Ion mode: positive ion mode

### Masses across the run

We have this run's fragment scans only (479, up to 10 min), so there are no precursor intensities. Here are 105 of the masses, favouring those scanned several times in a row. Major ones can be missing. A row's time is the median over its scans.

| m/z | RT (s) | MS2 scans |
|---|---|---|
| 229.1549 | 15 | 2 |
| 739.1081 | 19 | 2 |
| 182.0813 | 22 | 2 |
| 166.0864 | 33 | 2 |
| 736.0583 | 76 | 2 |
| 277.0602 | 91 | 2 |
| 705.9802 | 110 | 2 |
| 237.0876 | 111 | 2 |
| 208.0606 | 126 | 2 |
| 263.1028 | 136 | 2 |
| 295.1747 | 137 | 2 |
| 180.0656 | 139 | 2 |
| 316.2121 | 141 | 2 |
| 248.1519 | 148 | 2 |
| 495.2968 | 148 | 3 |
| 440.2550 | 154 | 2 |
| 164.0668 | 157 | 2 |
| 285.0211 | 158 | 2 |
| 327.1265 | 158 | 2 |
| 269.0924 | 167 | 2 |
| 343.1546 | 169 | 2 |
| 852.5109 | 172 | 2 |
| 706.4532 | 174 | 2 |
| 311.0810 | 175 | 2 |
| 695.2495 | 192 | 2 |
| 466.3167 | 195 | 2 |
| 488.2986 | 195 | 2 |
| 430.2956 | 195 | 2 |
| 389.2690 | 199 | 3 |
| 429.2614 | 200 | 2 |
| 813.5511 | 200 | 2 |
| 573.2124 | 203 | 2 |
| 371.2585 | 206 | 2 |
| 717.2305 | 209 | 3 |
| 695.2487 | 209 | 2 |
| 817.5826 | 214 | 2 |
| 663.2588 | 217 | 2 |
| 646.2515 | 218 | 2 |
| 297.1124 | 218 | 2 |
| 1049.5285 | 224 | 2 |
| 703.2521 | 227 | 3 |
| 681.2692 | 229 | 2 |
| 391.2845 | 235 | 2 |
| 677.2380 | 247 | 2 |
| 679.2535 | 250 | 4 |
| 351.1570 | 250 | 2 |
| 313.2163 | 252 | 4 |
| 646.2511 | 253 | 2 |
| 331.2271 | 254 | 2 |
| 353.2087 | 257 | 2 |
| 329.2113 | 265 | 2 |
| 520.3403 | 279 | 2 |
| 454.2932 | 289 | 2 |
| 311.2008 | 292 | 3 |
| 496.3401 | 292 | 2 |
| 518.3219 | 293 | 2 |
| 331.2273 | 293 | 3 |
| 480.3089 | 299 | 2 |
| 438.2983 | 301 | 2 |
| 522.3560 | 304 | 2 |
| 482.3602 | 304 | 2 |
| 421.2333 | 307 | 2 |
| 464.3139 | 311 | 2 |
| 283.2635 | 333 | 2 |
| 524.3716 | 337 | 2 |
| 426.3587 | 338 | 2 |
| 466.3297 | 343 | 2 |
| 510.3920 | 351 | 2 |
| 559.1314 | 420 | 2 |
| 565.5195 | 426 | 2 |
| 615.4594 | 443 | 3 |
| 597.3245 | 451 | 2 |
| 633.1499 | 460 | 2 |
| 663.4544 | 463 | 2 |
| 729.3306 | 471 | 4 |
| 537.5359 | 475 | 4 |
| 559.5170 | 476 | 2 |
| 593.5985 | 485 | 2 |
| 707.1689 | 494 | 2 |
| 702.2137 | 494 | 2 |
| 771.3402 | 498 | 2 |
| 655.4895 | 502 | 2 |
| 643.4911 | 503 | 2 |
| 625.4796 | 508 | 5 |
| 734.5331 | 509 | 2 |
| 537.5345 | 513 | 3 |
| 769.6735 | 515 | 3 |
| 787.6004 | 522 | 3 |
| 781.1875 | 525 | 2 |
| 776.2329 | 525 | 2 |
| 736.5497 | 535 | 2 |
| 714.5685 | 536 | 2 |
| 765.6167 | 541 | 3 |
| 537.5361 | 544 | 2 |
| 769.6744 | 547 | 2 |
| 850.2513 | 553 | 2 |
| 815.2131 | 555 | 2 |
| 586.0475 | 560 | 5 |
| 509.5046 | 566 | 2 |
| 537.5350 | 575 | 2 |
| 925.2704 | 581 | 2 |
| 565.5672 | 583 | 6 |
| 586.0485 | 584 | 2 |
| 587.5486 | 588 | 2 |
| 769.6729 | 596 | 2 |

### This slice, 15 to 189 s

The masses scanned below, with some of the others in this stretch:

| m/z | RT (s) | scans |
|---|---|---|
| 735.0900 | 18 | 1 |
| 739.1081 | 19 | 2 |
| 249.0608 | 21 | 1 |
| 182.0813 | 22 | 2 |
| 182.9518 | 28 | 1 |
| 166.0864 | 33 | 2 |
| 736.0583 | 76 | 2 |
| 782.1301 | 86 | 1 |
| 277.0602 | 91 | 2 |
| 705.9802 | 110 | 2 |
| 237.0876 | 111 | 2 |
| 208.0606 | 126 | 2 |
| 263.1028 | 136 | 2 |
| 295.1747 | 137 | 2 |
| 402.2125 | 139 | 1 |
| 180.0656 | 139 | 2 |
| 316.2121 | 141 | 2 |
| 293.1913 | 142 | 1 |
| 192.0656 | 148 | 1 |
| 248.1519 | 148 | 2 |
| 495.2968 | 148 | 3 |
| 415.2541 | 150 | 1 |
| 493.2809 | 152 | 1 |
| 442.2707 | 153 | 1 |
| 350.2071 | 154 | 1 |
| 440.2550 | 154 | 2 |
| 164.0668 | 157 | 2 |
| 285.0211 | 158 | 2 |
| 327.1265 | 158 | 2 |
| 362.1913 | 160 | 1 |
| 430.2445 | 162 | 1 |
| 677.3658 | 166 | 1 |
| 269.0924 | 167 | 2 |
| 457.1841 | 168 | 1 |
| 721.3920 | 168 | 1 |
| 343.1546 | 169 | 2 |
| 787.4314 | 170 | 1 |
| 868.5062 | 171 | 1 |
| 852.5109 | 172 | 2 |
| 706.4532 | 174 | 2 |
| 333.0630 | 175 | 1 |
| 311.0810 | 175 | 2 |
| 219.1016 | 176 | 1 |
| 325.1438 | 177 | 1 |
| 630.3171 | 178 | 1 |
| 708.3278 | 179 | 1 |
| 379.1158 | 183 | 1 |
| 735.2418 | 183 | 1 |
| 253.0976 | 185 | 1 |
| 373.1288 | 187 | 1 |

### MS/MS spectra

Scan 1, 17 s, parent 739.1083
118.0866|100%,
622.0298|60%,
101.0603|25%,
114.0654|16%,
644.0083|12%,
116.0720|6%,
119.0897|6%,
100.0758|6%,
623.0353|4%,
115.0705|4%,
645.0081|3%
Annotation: Fragments with one fitting formula: 118.0866 C5H12NO2+, 101.0603 C5H9O2+, 100.0758 C5H10NO+. Formula: undetermined. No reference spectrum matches.

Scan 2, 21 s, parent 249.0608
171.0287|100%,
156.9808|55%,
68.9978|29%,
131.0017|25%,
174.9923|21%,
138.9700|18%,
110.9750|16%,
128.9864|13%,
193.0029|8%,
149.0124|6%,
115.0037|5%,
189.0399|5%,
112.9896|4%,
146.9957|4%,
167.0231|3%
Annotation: Ion C9H13O8+, likely [M+H]+ of C9H12O8; structure open. Much of the strong signal is not assigned to this ion.

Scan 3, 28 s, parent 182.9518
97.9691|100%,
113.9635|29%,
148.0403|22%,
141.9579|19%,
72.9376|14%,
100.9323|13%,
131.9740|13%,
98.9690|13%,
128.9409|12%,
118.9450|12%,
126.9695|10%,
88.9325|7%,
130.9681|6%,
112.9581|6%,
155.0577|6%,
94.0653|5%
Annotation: Reads as inorganic or metal-containing ion.

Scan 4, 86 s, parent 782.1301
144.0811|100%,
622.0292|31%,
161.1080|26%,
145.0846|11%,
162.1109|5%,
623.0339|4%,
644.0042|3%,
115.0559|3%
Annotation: Fragments with one fitting formula: 161.1080 C10H13N2+, 144.0811 C10H10N+. Formula: undetermined. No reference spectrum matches.

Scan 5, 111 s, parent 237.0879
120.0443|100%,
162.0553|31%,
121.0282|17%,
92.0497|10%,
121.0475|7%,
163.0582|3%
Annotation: Likely 2-[(4-acetamidobenzoyl)amino]acetic acid, CC(=O)Nc1ccc(C(=O)NCC(=O)O)cc1 (C11H12N2O4, [M+H]+). Class: Benzene and substituted derivatives.
Possible structures for C11H12N2O4 [M+H]+ (probability):
  2-[(4-acetamidobenzoyl)amino]acetic acid, CC(=O)Nc1ccc(C(=O)NCC(=O)O)cc1: 75%
  not listed: 25%
Assigned peaks:
  m/z 162.0553 C9H8NO2+
  m/z 121.0282 C7H5O2+
  m/z 120.0443 C7H6NO+
  m/z 92.0497 C6H6N+

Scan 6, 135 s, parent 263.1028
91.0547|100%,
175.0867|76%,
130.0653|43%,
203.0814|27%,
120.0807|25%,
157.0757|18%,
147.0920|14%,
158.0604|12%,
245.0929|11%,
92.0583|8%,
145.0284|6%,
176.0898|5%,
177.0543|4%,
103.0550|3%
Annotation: Likely O=C(O)CC1NC(=O)C(Cc2ccccc2)NC1=O or a close isomer (C13H14N2O4, [M+H]+).
Assigned peaks:
  m/z 245.0929 C13H13N2O3+
  m/z 203.0814 C11H11N2O2+
  m/z 177.0543 C10H9O3+
  m/z 175.0867 C10H11N2O+
  m/z 158.0604 C10H8NO+
  m/z 157.0757 C10H9N2+
  m/z 147.0920 C9H11N2+
  m/z 145.0284 C9H5O2+
  m/z 130.0653 C9H8N+
  m/z 120.0807 C8H10N+
  m/z 91.0547 C7H7+

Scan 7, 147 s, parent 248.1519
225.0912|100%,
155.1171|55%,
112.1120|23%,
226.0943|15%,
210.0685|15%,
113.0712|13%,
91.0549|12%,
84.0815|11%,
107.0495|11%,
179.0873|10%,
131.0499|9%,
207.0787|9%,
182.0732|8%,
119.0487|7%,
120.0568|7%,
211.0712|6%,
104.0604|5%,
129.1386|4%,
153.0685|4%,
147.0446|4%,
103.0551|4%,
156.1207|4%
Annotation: Fragments with one fitting formula: 113.0712 C5H9N2O+, 112.1120 C7H14N+. Formula: undetermined. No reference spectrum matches.

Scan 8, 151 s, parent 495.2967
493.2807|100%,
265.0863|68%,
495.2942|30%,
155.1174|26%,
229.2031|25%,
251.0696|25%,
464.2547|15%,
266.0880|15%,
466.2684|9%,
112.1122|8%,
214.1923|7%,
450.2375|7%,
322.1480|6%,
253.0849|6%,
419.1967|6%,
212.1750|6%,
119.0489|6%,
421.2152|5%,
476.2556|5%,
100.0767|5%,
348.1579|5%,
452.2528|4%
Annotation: Ion C28H39N4O4+, likely [M+H]+ of C28H38N4O4; structure open. Class: Macrolactams. This scan alone may not settle the call.
Possible structures for C28H38N4O4 [M+H]+ (probability):
  O=C1CC2NCCCNCCCCN(CCCN1)C(=O)CCc1ccc(O)c(c1)Oc1ccc2cc1 (in silico): 12%
  not listed: 88%
Assigned peaks:
  m/z 495.2942 C28H39N4O4+ precursor
  m/z 464.2547 C27H34N3O4+
  m/z 450.2375 C26H32N3O4+
  m/z 265.0863 C17H13O3+
  m/z 251.0696 C16H11O3+
  m/z 229.2031 C11H25N4O+
  m/z 214.1923 C11H24N3O+
  m/z 212.1750 C11H22N3O+
  m/z 155.1174 C8H15N2O+
  m/z 119.0489 C8H7O+
  m/z 112.1122 C7H14N+
  m/z 100.0767 C5H10NO+

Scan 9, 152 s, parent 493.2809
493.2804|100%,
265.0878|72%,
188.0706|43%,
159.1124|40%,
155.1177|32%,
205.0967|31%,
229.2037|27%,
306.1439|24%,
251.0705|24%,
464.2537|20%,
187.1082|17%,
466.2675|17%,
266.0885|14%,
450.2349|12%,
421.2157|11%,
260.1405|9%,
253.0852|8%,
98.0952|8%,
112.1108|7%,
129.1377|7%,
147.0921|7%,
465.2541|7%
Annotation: Best ion formula, uncertain: C28H37N4O4+. This spectrum alone may not be enough to confirm it.
Possible structures for C28H36N4O4 [M+H]+ (probability):
  O=C1C2c3cc(ccc3OC2c2ccc(O)cc2)C2CC(O)=NCCCN1CCCCNCCCN2: 22%
  O=C1CC2NCCCNCCCCN(CCCN1)C(=O)C=Cc1ccc(O)c(c1)Oc1ccc2cc1: 5%
  O=C1CC2NCCCNCCCCN(CCCN1)C(=O)C1c3c(cccc32)OC1c1ccc(O)cc1: 3%
  not listed: 70%
Assigned peaks:
  m/z 493.2804 C28H37N4O4+ precursor
  m/z 464.2537 C27H34N3O4+
  m/z 421.2157 C28H27N3O+•
  m/z 260.1405 C14H18N3O2+
  m/z 253.0852 C14H11N3O2+•
  m/z 251.0705 C16H11O3+
  m/z 205.0967 C11H13N2O2+
  m/z 188.0706 C11H10NO2+
  m/z 187.1082 C8H15N2O3+
  m/z 159.1124 C7H15N2O2+
  m/z 155.1177 C8H15N2O+
  m/z 147.0921 C9H11N2+

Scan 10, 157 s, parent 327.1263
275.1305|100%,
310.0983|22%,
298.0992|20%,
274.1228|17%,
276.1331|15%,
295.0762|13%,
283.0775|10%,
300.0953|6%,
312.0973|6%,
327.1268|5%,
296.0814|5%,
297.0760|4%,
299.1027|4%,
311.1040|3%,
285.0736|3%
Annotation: Ion C19H20ClN2O+, likely [M+H]+ of C19H19ClN2O; structure open.

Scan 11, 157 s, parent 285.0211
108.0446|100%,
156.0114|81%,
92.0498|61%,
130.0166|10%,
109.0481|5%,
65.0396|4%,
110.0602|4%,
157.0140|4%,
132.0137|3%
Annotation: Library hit: Sulfachloropyridazine; C10H9ClN4O2S; [M+H]+; Nc1ccc(S(=O)(=O)Nc2ccc(Cl)nn2)cc1. Class: Benzene and substituted derivatives.
Assigned peaks:
  m/z 156.0114 C6H6NO2S+
  m/z 130.0166 C4H5ClN3+
  m/z 110.0602 C6H8NO+
  m/z 108.0446 C6H6NO+
  m/z 92.0498 C6H6N+
  m/z 65.0396 C5H5+

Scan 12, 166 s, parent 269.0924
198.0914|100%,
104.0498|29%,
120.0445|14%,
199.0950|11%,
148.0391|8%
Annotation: Tentatively 5-(4-Hydroxyphenyl)-5-phenylhydantoin, O=C1NC(=O)C(c2ccccc2)(c2ccc(O)cc2)N1 (C15H12N2O3, [M+H]+). Class: Azolidines.
Possible structures for C15H12N2O3 [M+H]+ (probability):
  5-(4-Hydroxyphenyl)-5-phenylhydantoin, O=C1NC(=O)C(c2ccccc2)(c2ccc(O)cc2)N1: 58%
  3'-HPPH, O=C1NC(=O)C(c2ccccc2)(c2cccc(O)c2)N1: 18%
  not listed: 24%
Assigned peaks:
  m/z 198.0914 C13H12NO+
  m/z 148.0391 C8H6NO2+
  m/z 120.0445 C7H6NO+
  m/z 104.0498 C7H6N+

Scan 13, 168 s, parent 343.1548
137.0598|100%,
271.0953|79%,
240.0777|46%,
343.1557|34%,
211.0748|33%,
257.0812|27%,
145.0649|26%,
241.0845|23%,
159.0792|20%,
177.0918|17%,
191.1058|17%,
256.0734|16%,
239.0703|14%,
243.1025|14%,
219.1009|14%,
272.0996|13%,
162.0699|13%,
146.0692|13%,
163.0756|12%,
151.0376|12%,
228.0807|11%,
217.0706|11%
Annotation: Composition C20H23O5+; not identified further.
Assigned peaks:
  m/z 257.0812 C15H13O4+
  m/z 256.0734 C15H12O4+•
  m/z 243.1025 C15H15O3+
  m/z 240.0777 C15H12O3+•
  m/z 239.0703 C15H11O3+
  m/z 219.1009 C13H15O3+
  m/z 211.0748 C14H11O2+
  m/z 177.0918 C11H13O2+
  m/z 163.0756 C10H11O2+
  m/z 145.0649 C10H9O+
  m/z 137.0598 C8H9O2+

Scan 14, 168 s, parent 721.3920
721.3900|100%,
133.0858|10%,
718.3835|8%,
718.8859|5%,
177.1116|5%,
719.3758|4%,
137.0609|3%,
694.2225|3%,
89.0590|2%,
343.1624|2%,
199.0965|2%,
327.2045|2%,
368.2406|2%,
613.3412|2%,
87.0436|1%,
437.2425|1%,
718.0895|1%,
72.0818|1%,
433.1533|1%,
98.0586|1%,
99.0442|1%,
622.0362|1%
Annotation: Fragments with one fitting formula: 133.0858 C6H13O3+, 99.0442 C5H7O2+, 87.0436 C4H7O2+. Formula: undetermined. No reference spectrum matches.

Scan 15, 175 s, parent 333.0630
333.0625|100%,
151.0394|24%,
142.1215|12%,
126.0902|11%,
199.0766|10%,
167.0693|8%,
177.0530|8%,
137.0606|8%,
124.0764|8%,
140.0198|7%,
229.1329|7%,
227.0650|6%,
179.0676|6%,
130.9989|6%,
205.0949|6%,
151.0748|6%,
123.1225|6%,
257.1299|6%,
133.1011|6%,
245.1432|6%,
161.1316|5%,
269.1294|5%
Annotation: [M+Na]+ of C12H14N4O4S; a weak lead is Sulfadoxine, COc1ncnc(NS(=O)(=O)c2ccc(N)cc2)c1OC or something close to it.
Possible structures for C12H14N4O4S [M+Na]+ (probability):
  Sulfadoxine, COc1ncnc(NS(=O)(=O)c2ccc(N)cc2)c1OC: 38%
  not listed: 62%
Assigned peaks:
  m/z 333.0625 C12H14N4NaO4S+ precursor
  m/z 205.0949 C9H14N2NaO2+
  m/z 199.0766 C8H13N3OS+•
  m/z 179.0676 C8H12NaO3+
  m/z 177.0530 C8H10NaO3+
  m/z 167.0693 C7H9N3O2+•
  m/z 151.0748 C9H11O2+
  m/z 151.0394 C8H7O3+
  m/z 137.0606 C8H9O2+
  m/z 133.1011 C10H13+
  m/z 124.0764 C7H10NO+

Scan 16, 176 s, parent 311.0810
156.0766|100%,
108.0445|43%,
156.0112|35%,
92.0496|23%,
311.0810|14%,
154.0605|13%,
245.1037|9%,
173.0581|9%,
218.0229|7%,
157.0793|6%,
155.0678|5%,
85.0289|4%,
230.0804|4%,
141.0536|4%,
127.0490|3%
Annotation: Appears at about the same time as scan 15, and together they fit one molecule, C12H14N4O4S, as [M+Na]+ there and [M+H]+ here. From this scan alone: [M+H]+ of Sulfadimethoxine (C12H14N4O4S); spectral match. COc1cc(NS(=O)(=O)c2ccc(N)cc2)nc(OC)n1 Alternative with the same formula: Sulfadoxine (COc1ncnc(NS(=O)(=O)c2ccc(N)cc2)c1OC). (Benzenoids / Benzene and substituted derivatives).
Assigned peaks:
  m/z 311.0810 C12H15N4O4S+ precursor
  m/z 245.1037 C12H13N4O2+
  m/z 218.0229 C6H8N3O4S+
  m/z 156.0766 C6H10N3O2+
  m/z 156.0112 C6H6NO2S+
  m/z 154.0605 C6H8N3O2+
  m/z 108.0445 C6H6NO+
  m/z 92.0496 C6H6N+

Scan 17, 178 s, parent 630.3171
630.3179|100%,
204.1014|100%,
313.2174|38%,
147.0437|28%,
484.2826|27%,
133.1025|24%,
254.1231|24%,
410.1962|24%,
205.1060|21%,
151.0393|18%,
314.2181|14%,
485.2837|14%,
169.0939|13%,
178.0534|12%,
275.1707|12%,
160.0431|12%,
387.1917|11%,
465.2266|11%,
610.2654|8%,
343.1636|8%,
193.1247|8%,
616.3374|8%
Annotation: Ion C36H44N3O7+, likely [M+H]+ of C36H43N3O7; structure open. This scan alone may not settle the call.
Assigned peaks:
  m/z 485.2837 C34H35N3+•
  m/z 465.2266 C28H33O6+
  m/z 410.1962 C24H28NO5+
  m/z 387.1917 C21H27N2O5+
  m/z 313.2174 C21H29O2+
  m/z 254.1231 C9H20NO7+
  m/z 204.1014 C12H14NO2+
  m/z 151.0393 C8H7O3+
  m/z 147.0437 C9H7O2+

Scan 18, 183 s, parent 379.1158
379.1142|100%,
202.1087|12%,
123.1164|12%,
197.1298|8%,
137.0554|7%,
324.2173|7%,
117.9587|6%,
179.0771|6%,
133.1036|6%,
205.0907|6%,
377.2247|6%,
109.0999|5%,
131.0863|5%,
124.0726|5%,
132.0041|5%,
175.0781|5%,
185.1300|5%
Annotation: Best ion formula, uncertain: C20H20NaO6+. This scan alone may not settle the call.

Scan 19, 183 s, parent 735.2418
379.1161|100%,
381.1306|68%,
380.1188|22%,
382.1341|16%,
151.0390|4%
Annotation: Best ion formula, uncertain: C40H40NaO12+.
Assigned peaks:
  m/z 381.1306 C20H22NaO6+
  m/z 379.1161 C20H20NaO6+
  m/z 151.0390 C8H7O3+

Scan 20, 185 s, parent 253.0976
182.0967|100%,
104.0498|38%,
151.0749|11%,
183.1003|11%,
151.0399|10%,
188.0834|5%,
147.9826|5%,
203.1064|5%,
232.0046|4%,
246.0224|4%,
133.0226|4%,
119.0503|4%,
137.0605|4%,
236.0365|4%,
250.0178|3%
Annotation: Tentatively phenytoin, O=C1NC(=O)C(c2ccccc2)(c2ccccc2)N1 (C15H12N2O2, [M+H]+). Class: Azolidines.
Possible structures for C15H12N2O2 [M+H]+ (probability):
  phenytoin, O=C1NC(=O)C(c2ccccc2)(c2ccccc2)N1: 58%
  not listed: 42%
Assigned peaks:
  m/z 182.0967 C13H12N+
  m/z 104.0498 C7H6N+

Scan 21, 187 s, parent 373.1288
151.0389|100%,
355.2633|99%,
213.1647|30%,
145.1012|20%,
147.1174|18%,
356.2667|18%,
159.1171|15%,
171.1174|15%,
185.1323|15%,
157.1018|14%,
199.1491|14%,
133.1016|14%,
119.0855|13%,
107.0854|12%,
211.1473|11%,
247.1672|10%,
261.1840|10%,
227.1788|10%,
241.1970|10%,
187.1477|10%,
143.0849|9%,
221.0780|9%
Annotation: Best ion formula, uncertain: C20H21O7+. This ion alone may not settle the call.
Assigned peaks:
  m/z 185.1323 C14H17+
  m/z 171.1174 C13H15+
  m/z 159.1171 C12H15+
  m/z 157.1018 C12H13+
  m/z 151.0389 C8H7O3+
  m/z 147.1174 C11H15+
  m/z 145.1012 C11H13+
  m/z 143.0849 C11H11+
  m/z 133.1016 C10H13+
  m/z 119.0855 C9H11+
  m/z 107.0854 C8H11+

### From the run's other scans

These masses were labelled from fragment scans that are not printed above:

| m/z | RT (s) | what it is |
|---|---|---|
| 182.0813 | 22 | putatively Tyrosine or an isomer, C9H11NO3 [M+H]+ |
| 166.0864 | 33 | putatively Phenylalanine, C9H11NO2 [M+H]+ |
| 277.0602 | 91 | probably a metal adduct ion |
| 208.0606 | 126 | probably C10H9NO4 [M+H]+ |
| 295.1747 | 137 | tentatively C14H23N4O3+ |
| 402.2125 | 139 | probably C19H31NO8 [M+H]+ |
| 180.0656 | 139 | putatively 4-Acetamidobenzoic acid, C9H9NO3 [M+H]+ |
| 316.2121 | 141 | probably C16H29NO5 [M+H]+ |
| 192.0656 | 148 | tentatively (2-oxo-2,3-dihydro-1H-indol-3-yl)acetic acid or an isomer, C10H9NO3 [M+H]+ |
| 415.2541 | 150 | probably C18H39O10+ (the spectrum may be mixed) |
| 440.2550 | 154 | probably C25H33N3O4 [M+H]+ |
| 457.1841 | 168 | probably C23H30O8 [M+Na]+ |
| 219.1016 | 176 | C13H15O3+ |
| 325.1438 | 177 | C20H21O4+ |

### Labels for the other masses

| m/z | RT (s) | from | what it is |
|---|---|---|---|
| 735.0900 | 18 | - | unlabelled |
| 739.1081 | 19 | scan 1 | unlabelled |
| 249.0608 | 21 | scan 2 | probably C9H12O8 [M+H]+ (the spectrum may be mixed) |
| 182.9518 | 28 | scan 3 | probably an inorganic or metal-containing ion |
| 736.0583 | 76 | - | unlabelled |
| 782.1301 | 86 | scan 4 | unlabelled |
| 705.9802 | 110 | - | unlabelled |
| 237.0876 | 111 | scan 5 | likely 2-[(4-acetamidobenzoyl)amino]acetic acid, C11H12N2O4 [M+H]+ |
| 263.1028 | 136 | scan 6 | likely O=C(O)CC1NC(=O)C(Cc2ccccc2)NC1=O or an isomer, C13H14N2O4 [M+H]+ |
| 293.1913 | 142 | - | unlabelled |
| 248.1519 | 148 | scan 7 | unlabelled |
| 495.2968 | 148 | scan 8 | probably C28H38N4O4 [M+H]+ |
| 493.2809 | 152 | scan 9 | tentatively C28H37N4O4+ |
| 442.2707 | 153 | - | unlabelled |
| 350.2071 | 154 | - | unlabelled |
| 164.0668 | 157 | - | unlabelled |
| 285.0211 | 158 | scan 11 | putatively Sulfachloropyridazine, C10H9ClN4O2S [M+H]+, often an added standard |
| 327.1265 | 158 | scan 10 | probably C19H19ClN2O [M+H]+ |
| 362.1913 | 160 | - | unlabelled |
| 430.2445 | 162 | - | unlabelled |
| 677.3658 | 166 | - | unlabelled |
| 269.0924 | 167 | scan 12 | tentatively 5-(4-Hydroxyphenyl)-5-phenylhydantoin, C15H12N2O3 [M+H]+ |
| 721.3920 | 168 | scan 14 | unlabelled |
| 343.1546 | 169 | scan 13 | C20H23O5+ |
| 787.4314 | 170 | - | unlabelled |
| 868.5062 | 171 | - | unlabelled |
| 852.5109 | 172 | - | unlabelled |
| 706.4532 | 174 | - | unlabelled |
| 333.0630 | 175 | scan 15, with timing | tentatively Sulfadoxine or an isomer, C12H14N4O4S [M+Na]+, often an added standard, though it may just be [M+Na]+ of the molecule that gives 311.0810 (putatively Sulfadimethoxine or an isomer), often an added standard |
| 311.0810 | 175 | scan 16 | putatively Sulfadimethoxine or an isomer, C12H14N4O4S [M+H]+, often an added standard |
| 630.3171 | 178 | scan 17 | probably C36H43N3O7 [M+H]+ |
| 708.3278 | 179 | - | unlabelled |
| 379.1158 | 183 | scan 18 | tentatively C20H20NaO6+ |
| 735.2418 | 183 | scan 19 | tentatively C40H40NaO12+ |
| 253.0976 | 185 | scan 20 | tentatively phenytoin, C15H12N2O2 [M+H]+ |
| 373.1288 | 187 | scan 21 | tentatively C20H21O7+ |